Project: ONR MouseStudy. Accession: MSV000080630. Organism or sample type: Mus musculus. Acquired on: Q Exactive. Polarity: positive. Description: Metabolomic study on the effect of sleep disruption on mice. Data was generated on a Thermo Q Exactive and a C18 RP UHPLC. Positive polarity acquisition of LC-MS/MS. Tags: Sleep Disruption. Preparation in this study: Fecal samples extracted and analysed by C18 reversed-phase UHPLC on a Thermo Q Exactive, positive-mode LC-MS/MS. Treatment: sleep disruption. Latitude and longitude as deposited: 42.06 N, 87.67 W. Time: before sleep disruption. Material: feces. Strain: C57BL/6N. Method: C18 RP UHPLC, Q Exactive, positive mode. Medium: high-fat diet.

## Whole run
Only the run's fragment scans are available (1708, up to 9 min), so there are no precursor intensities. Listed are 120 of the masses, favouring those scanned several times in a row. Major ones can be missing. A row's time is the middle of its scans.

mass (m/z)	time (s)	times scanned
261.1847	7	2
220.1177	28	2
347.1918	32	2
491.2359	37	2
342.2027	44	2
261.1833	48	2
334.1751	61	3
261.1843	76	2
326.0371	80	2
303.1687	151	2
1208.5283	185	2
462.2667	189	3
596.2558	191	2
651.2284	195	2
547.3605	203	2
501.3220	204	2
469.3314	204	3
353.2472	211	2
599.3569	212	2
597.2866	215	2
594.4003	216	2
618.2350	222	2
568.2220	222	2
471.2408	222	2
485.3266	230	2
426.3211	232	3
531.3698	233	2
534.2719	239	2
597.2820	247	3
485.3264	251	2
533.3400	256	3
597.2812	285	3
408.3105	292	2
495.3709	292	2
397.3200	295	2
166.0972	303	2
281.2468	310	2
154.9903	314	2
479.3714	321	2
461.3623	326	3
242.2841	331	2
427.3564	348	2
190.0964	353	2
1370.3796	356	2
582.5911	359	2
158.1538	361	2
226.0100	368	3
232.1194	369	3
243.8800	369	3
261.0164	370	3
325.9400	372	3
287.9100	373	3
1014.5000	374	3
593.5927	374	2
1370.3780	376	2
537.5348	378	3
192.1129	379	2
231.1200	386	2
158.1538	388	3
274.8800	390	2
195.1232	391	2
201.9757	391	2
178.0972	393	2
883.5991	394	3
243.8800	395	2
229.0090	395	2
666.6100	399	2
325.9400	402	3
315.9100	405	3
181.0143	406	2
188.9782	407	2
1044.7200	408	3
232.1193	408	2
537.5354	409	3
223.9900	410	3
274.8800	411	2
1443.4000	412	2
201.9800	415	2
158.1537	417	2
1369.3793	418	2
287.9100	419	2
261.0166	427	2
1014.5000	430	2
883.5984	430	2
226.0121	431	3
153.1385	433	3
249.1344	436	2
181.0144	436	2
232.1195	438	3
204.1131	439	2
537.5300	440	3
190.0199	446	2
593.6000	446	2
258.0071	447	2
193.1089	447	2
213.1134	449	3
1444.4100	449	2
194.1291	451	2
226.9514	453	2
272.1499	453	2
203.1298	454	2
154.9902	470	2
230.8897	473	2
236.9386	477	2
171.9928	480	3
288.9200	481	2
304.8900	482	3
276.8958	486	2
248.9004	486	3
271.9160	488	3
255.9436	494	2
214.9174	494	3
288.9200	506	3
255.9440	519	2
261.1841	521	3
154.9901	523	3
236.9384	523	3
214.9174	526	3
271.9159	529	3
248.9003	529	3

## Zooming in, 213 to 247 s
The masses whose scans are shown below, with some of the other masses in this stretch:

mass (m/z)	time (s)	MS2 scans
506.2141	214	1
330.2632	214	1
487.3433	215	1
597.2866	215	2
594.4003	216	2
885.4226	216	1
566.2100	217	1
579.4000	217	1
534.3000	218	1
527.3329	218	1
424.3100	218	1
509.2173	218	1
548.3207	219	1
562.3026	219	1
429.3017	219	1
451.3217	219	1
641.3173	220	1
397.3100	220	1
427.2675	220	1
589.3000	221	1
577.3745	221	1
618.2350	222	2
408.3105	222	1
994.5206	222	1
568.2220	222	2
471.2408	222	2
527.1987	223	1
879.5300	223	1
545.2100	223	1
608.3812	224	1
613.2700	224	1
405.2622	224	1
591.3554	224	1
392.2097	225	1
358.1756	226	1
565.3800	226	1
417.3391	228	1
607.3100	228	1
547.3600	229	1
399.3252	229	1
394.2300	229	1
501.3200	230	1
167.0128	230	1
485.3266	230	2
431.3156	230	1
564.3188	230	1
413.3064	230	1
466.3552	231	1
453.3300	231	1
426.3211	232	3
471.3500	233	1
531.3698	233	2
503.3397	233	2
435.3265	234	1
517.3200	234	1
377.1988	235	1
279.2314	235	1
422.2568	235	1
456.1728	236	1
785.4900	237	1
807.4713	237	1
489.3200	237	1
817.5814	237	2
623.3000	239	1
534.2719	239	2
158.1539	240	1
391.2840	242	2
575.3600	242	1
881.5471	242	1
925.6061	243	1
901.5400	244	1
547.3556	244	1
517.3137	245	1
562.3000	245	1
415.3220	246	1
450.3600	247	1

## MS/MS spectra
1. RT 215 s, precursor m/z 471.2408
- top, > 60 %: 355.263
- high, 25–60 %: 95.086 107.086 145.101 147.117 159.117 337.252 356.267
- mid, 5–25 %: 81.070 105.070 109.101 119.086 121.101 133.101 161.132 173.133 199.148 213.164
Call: Tentative composition C24H39O7S+. Confidence 0.74. Class: Steroids and steroid derivatives.

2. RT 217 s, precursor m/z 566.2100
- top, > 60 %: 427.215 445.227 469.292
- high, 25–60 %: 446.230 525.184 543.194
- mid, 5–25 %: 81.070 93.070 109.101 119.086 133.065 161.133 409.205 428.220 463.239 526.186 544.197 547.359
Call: Small ions: 161.133 C12H17+, 119.086 C9H11+, 109.101 C8H13+, 93.070 C7H9+, 81.070 C6H9+.

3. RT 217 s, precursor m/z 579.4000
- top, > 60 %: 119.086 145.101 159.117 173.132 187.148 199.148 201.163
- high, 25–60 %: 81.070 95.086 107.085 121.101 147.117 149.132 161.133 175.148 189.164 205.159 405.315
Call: Small ions: 173.132 C13H17+, 159.117 C12H15+, 145.101 C11H13+, 119.086 C9H11+, 95.086 C7H11+. Candidate ion formulas, none certain: C32H55N2O7+ 0.19.

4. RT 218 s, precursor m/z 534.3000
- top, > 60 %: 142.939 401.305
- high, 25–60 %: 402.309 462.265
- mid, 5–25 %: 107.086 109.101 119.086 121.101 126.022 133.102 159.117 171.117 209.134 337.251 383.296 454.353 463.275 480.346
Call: Small ions: 159.117 C12H15+, 133.102 C10H13+, 121.101 C9H13+, 119.086 C9H11+, 107.086 C8H11+.

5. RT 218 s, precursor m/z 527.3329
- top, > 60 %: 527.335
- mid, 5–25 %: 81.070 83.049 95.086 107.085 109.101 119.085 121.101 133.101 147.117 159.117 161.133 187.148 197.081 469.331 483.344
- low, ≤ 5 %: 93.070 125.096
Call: Losses from the precursor: CO2 to 483.344. Tentative composition C30H48NaO6+. Another ion of the same compound would help confirm this. Confidence 0.72.

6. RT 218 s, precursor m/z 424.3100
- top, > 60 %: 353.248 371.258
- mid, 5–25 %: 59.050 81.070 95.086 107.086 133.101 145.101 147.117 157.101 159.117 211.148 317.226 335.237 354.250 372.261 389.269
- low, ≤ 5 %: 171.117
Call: Small ions: 159.117 C12H15+, 157.101 C12H13+, 147.117 C11H15+, 145.101 C11H13+, 95.086 C7H11+.

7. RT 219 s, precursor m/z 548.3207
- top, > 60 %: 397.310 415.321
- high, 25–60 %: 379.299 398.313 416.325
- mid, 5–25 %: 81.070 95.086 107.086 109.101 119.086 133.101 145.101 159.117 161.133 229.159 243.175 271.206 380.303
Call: Tentative composition C27H50NO8S+. A better scan would help confirm this.

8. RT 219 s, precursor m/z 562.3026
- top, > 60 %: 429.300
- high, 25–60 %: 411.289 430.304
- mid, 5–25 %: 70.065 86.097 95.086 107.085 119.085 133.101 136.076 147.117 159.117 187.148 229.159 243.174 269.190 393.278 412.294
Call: Likely formula C27H44O9S ([M+NH4]+, ion C27H48NO9S+).

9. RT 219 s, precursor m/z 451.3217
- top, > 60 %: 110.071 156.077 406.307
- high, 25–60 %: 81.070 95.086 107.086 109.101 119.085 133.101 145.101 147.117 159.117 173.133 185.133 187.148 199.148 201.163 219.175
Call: Tentative composition C30H43O3+. Confidence 0.71.

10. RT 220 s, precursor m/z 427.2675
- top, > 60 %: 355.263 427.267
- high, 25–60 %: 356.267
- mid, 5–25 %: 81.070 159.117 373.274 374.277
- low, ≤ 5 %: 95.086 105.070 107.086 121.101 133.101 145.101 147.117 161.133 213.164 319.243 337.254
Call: Ion formula C21H40NaO7+; adduct and structure open. Another ion of the same compound would help confirm this.

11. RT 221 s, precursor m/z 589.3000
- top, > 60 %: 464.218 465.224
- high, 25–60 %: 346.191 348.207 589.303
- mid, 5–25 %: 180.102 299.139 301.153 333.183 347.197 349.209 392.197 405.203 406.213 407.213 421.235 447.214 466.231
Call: Fragment formulas: 466.231 C26H32N3O5+, 464.218 C26H30N3O5+, 406.213 C24H28N3O3+, 348.207 C22H26N3O+, 346.191 C22H24N3O+, 299.139 C17H19N2O3+. Likely formula C33H40N4O6 ([M+H]+, ion C33H41N4O6+). Confidence 0.82. Class: Tetrapyrroles and derivatives.
Candidates for C33H40N4O6 [M+H]+, with the chance of each:
  10% CC=C1C(=CC2=NC(=Cc3[nH]c(CC4NC(=O)C(CC)=C4C)c(C)c3CCC(=O)O)C(CCC(=O)O)=C2C)NC(=O)C1C (in silico)
  90% none of these

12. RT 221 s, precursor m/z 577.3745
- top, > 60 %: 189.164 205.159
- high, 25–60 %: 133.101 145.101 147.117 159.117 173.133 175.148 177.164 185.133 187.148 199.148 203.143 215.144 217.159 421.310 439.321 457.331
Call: Tentative composition C33H53O8+. Confidence 0.65.

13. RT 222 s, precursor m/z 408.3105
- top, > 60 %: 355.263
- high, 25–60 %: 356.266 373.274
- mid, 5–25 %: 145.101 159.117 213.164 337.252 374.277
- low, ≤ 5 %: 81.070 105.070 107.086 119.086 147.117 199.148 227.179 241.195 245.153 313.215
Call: Losses from the precursor: H2O + NH3 to 373.274. Tentatively 7alpha-hydroxy-3-oxo-5beta-cholan-24-oate, CC(CCC(=O)O)C1CCC2C3C(O)CC4CC(=O)CCC4(C)C3CCC12C or a related isomer (C24H38O4, [M+NH4]+). Confidence 0.69. Class: Steroids and steroid derivatives.

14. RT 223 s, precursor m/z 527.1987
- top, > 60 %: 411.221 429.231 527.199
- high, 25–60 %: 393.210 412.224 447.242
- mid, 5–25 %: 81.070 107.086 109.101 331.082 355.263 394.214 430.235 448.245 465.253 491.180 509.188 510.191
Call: Losses from the precursor: H2O to 509.188, SO3 to 447.242. Small ions: 109.101 C8H13+, 107.086 C8H11+, 81.070 C6H9+. Candidate ion formulas, none certain: C23H35N4O6S2+ 0.11.

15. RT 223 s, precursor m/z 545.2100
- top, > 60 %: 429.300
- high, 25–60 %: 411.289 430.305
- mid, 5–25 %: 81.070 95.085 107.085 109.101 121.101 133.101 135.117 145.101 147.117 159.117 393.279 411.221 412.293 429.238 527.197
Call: Losses from the precursor: H2O to 527.197. Small ions: 159.117 C12H15+, 121.101 C9H13+, 109.101 C8H13+, 107.085 C8H11+, 95.085 C7H11+.

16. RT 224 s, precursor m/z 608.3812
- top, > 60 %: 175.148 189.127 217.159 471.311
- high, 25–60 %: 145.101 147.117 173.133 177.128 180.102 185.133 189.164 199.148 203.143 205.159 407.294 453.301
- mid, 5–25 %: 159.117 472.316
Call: Small ions: 173.133 C13H17+, 159.117 C12H15+, 147.117 C11H15+, 145.101 C11H13+.

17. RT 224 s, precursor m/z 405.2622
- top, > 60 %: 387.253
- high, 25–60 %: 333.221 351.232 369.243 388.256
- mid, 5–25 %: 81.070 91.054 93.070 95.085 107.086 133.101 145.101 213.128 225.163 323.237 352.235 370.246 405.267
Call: Losses: H2O (water) to 387.253, H4O2 (two waters) to 369.243. Formula C24H36O5, ion [M+H]+. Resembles 3a-7,12-diketo-cholanic-acid (CC(CCC(=O)O)C1CCC2C3C(=O)CC4CC(O)CCC4(C)C3CC(=O)C12C) but not peak for peak; possibly an isomer. Could also be CC(CCC(=O)O)C1CCC2C3C(=O)C(=O)C4CC(O)CCC4(C)C3CCC12C. (Steroids and steroid derivatives)

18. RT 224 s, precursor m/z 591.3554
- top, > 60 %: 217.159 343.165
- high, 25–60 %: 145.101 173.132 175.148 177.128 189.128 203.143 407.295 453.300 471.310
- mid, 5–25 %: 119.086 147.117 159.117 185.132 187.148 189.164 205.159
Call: Small ions: 173.132 C13H17+, 159.117 C12H15+, 147.117 C11H15+, 145.101 C11H13+, 119.086 C9H11+.

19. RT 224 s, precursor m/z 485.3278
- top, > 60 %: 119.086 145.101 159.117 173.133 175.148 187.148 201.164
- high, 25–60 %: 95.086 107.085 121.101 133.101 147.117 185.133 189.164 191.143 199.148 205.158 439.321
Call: Losses from the precursor: CH2O2 to 439.321. Likely formula C30H44O5 ([M+H]+, ion C30H45O5+). Confidence 0.84.

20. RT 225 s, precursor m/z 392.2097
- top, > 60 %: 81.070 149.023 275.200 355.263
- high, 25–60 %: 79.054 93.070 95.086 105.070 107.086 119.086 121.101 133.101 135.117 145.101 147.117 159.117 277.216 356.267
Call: Likely formula C18H30O6S ([M+NH4]+, ion C18H34NO6S+). Confidence 0.71.

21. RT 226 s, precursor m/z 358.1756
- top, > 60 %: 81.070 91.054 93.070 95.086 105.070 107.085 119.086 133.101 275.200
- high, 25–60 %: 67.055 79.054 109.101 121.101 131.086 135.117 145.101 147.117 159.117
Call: Candidate ion formulas, none certain: C19H24N3O4+ 0.55. If right, neutral C19H23N3O4, [M+H]+. If C19H24N3O4+: assigned product ions: 133.101 C10H13+, 119.086 C9H11+, 105.070 C8H9+, 81.070 C6H9+.

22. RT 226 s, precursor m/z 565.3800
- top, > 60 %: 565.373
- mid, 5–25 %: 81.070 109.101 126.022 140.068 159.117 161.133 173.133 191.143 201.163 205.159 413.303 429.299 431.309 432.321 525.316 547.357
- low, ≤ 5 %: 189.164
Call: Small ions: 173.133 C13H17+, 161.133 C12H17+, 159.117 C12H15+, 109.101 C8H13+, 81.070 C6H9+.

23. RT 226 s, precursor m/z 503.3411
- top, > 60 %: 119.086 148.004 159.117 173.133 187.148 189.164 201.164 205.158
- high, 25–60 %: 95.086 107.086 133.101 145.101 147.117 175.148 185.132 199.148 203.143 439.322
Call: Small ions: 173.133 C13H17+, 159.117 C12H15+, 145.101 C11H13+, 119.086 C9H11+, 95.086 C7H11+.

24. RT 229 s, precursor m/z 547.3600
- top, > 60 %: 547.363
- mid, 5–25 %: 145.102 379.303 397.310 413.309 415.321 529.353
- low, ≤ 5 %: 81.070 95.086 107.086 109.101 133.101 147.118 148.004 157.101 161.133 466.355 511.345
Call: Tentative composition C32H51O7+. A better scan would help confirm this. Confidence 0.72.

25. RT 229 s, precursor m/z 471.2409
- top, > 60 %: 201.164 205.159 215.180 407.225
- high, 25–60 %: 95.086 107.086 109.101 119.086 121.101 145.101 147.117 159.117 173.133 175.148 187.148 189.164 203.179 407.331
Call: Losses from the precursor: CH2O2 + H2O to 407.225. Small ions: 159.117 C12H15+, 121.101 C9H13+, 119.086 C9H11+, 107.086 C8H11+, 95.086 C7H11+. Candidate ion formulas, none certain: C20H39O12+ 0.39; C24H39O7S+ 0.13. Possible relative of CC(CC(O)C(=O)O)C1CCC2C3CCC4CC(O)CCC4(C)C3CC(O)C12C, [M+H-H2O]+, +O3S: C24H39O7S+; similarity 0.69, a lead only.

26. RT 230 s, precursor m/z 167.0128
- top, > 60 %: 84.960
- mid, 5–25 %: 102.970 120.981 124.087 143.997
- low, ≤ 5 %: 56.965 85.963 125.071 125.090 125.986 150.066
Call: Likely inorganic or metal-containing ion. Confidence 0.80.

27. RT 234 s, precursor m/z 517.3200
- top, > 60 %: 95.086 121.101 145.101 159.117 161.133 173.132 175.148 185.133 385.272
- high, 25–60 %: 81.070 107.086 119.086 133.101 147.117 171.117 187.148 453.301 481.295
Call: Likely formula C30H44O7 ([M+H]+, ion C30H45O7+). Confidence 0.91.

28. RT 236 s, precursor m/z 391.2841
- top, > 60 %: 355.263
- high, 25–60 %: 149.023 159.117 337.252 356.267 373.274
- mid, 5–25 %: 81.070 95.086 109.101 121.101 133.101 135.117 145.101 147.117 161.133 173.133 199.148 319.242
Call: Losses from the precursor: H2O to 373.274, 2 H2O to 355.263, 3 H2O to 337.252. [M+H]+ of C24H38O4; probably 12-Ketolithocholic acid, CC(CCC(=O)O)C1CCC2C3CCC4CC(O)CCC4(C)C3CC(=O)C12C or a near isomer. Confidence 0.70. Class: Steroids and steroid derivatives.
Candidates for C24H38O4 [M+H]+, with the chance of each:
  27% 12-Ketolithocholic acid, CC(CCC(=O)O)C1CCC2C3CCC4CC(O)CCC4(C)C3CC(=O)C12C
  12% 3beta-Hydroxy-11-oxo-5beta-cholan-24-oic Acid, CC(CCC(=O)O)C1CCC2C3CCC4CC(O)CCC4(C)C3C(=O)CC12C
  6% 3alpha,7beta-Dihydroxy-5beta-chol-22-en-24-oic Acid, CC(C=CC(=O)O)C1CCC2C3C(O)CC4CC(O)CCC4(C)C3CCC12C
  5% 7beta-Hydroxy-12-oxo-5beta-cholan-24-oic Acid, CC(CCC(=O)O)C1CCC2C3C(O)CC4CCCCC4(C)C3CC(=O)C12C
  50% none of these

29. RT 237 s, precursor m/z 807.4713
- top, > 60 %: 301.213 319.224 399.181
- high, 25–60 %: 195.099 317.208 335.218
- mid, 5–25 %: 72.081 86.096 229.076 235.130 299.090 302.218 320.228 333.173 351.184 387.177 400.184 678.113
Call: Small ions: 86.096 C5H12N+, 72.081 C4H10N+.

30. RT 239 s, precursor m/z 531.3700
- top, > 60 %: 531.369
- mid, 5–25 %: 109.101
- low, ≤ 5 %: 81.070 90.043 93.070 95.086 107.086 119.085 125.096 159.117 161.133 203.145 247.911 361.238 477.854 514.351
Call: Small ions: 159.117 C12H15+, 109.101 C8H13+, 107.086 C8H11+, 95.086 C7H11+, 81.070 C6H9+.

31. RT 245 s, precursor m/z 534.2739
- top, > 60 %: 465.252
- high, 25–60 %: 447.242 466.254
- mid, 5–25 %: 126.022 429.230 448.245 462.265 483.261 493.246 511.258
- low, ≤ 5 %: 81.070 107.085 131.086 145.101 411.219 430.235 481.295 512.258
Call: Candidate ion formulas, none certain: C25H44NO9S+ 0.10.

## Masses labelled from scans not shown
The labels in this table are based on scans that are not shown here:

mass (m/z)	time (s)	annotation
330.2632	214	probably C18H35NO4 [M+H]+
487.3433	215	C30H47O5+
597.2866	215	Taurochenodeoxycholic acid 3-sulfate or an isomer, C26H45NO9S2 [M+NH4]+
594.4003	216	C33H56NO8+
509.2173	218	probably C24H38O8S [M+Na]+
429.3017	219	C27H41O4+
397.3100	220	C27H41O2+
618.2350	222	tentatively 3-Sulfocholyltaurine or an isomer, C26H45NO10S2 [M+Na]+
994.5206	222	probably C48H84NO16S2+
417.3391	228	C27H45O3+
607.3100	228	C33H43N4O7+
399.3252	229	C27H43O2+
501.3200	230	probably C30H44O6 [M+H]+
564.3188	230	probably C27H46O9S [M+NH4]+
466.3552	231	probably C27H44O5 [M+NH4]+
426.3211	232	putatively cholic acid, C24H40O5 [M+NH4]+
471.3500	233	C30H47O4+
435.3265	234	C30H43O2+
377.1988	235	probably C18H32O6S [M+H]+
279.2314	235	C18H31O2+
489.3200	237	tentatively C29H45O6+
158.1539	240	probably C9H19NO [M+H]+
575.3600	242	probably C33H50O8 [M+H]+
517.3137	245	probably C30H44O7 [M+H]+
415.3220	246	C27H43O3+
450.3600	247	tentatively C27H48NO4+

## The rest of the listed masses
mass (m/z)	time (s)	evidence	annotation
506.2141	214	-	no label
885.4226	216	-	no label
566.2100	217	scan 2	no label
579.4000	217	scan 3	no label
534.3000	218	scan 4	no label
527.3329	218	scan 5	tentatively C30H48NaO6+
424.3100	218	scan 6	no label
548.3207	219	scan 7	tentatively C27H50NO8S+
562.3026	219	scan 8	probably C27H44O9S [M+NH4]+
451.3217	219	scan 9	tentatively C30H43O3+
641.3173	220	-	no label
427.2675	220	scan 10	probably C21H40NaO7+
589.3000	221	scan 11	probably C33H40N4O6 [M+H]+
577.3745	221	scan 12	tentatively C33H53O8+
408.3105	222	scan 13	tentatively 7alpha-hydroxy-3-oxo-5beta-cholan-24-oate or an isomer, C24H38O4 [M+NH4]+
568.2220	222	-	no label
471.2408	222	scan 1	tentatively C24H39O7S+
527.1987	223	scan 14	no label
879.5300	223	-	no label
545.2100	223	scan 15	no label
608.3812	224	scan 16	no label
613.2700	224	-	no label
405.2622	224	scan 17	tentatively 3a-7,12-diketo-cholanic-acid or an isomer, C24H36O5 [M+H]+
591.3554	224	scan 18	no label
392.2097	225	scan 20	probably C18H30O6S [M+NH4]+
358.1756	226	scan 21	no label
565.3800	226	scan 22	no label
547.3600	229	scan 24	tentatively C32H51O7+
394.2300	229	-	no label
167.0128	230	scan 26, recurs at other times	probably an inorganic or metal-containing ion (perhaps background, or a peak's tail)
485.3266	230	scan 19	probably C30H44O5 [M+H]+
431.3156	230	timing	probably [M+H-H2O]+ of the molecule that gives 466.3552 (C27H44O5)
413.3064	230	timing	probably [M+H-2H2O]+ of the molecule that gives 466.3552 (C27H44O5)
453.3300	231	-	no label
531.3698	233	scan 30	no label
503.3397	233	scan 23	no label
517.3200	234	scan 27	probably C30H44O7 [M+H]+
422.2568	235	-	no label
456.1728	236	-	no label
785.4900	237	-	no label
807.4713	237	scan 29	no label
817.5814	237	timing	probably [2M+H]+ of the molecule that gives 426.3211 (putatively cholic acid)
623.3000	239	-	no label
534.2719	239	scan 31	no label
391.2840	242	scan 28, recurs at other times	likely 12-Ketolithocholic acid or an isomer, C24H38O4 [M+H]+ (perhaps background, or a peak's tail)
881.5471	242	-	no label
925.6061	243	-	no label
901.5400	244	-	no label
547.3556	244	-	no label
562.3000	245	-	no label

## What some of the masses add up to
- At 231 s, 3 masses probably come from one molecule, C27H44O5: 466.3552 [M+NH4]+, 431.3156 [M+H-H2O]+ and 413.3064 [M+H-2H2O]+.
- At 232 s, 2 masses probably come from one molecule, putatively cholic acid (C24H40O5): 426.3211 [M+NH4]+ and 817.5814 [2M+H]+.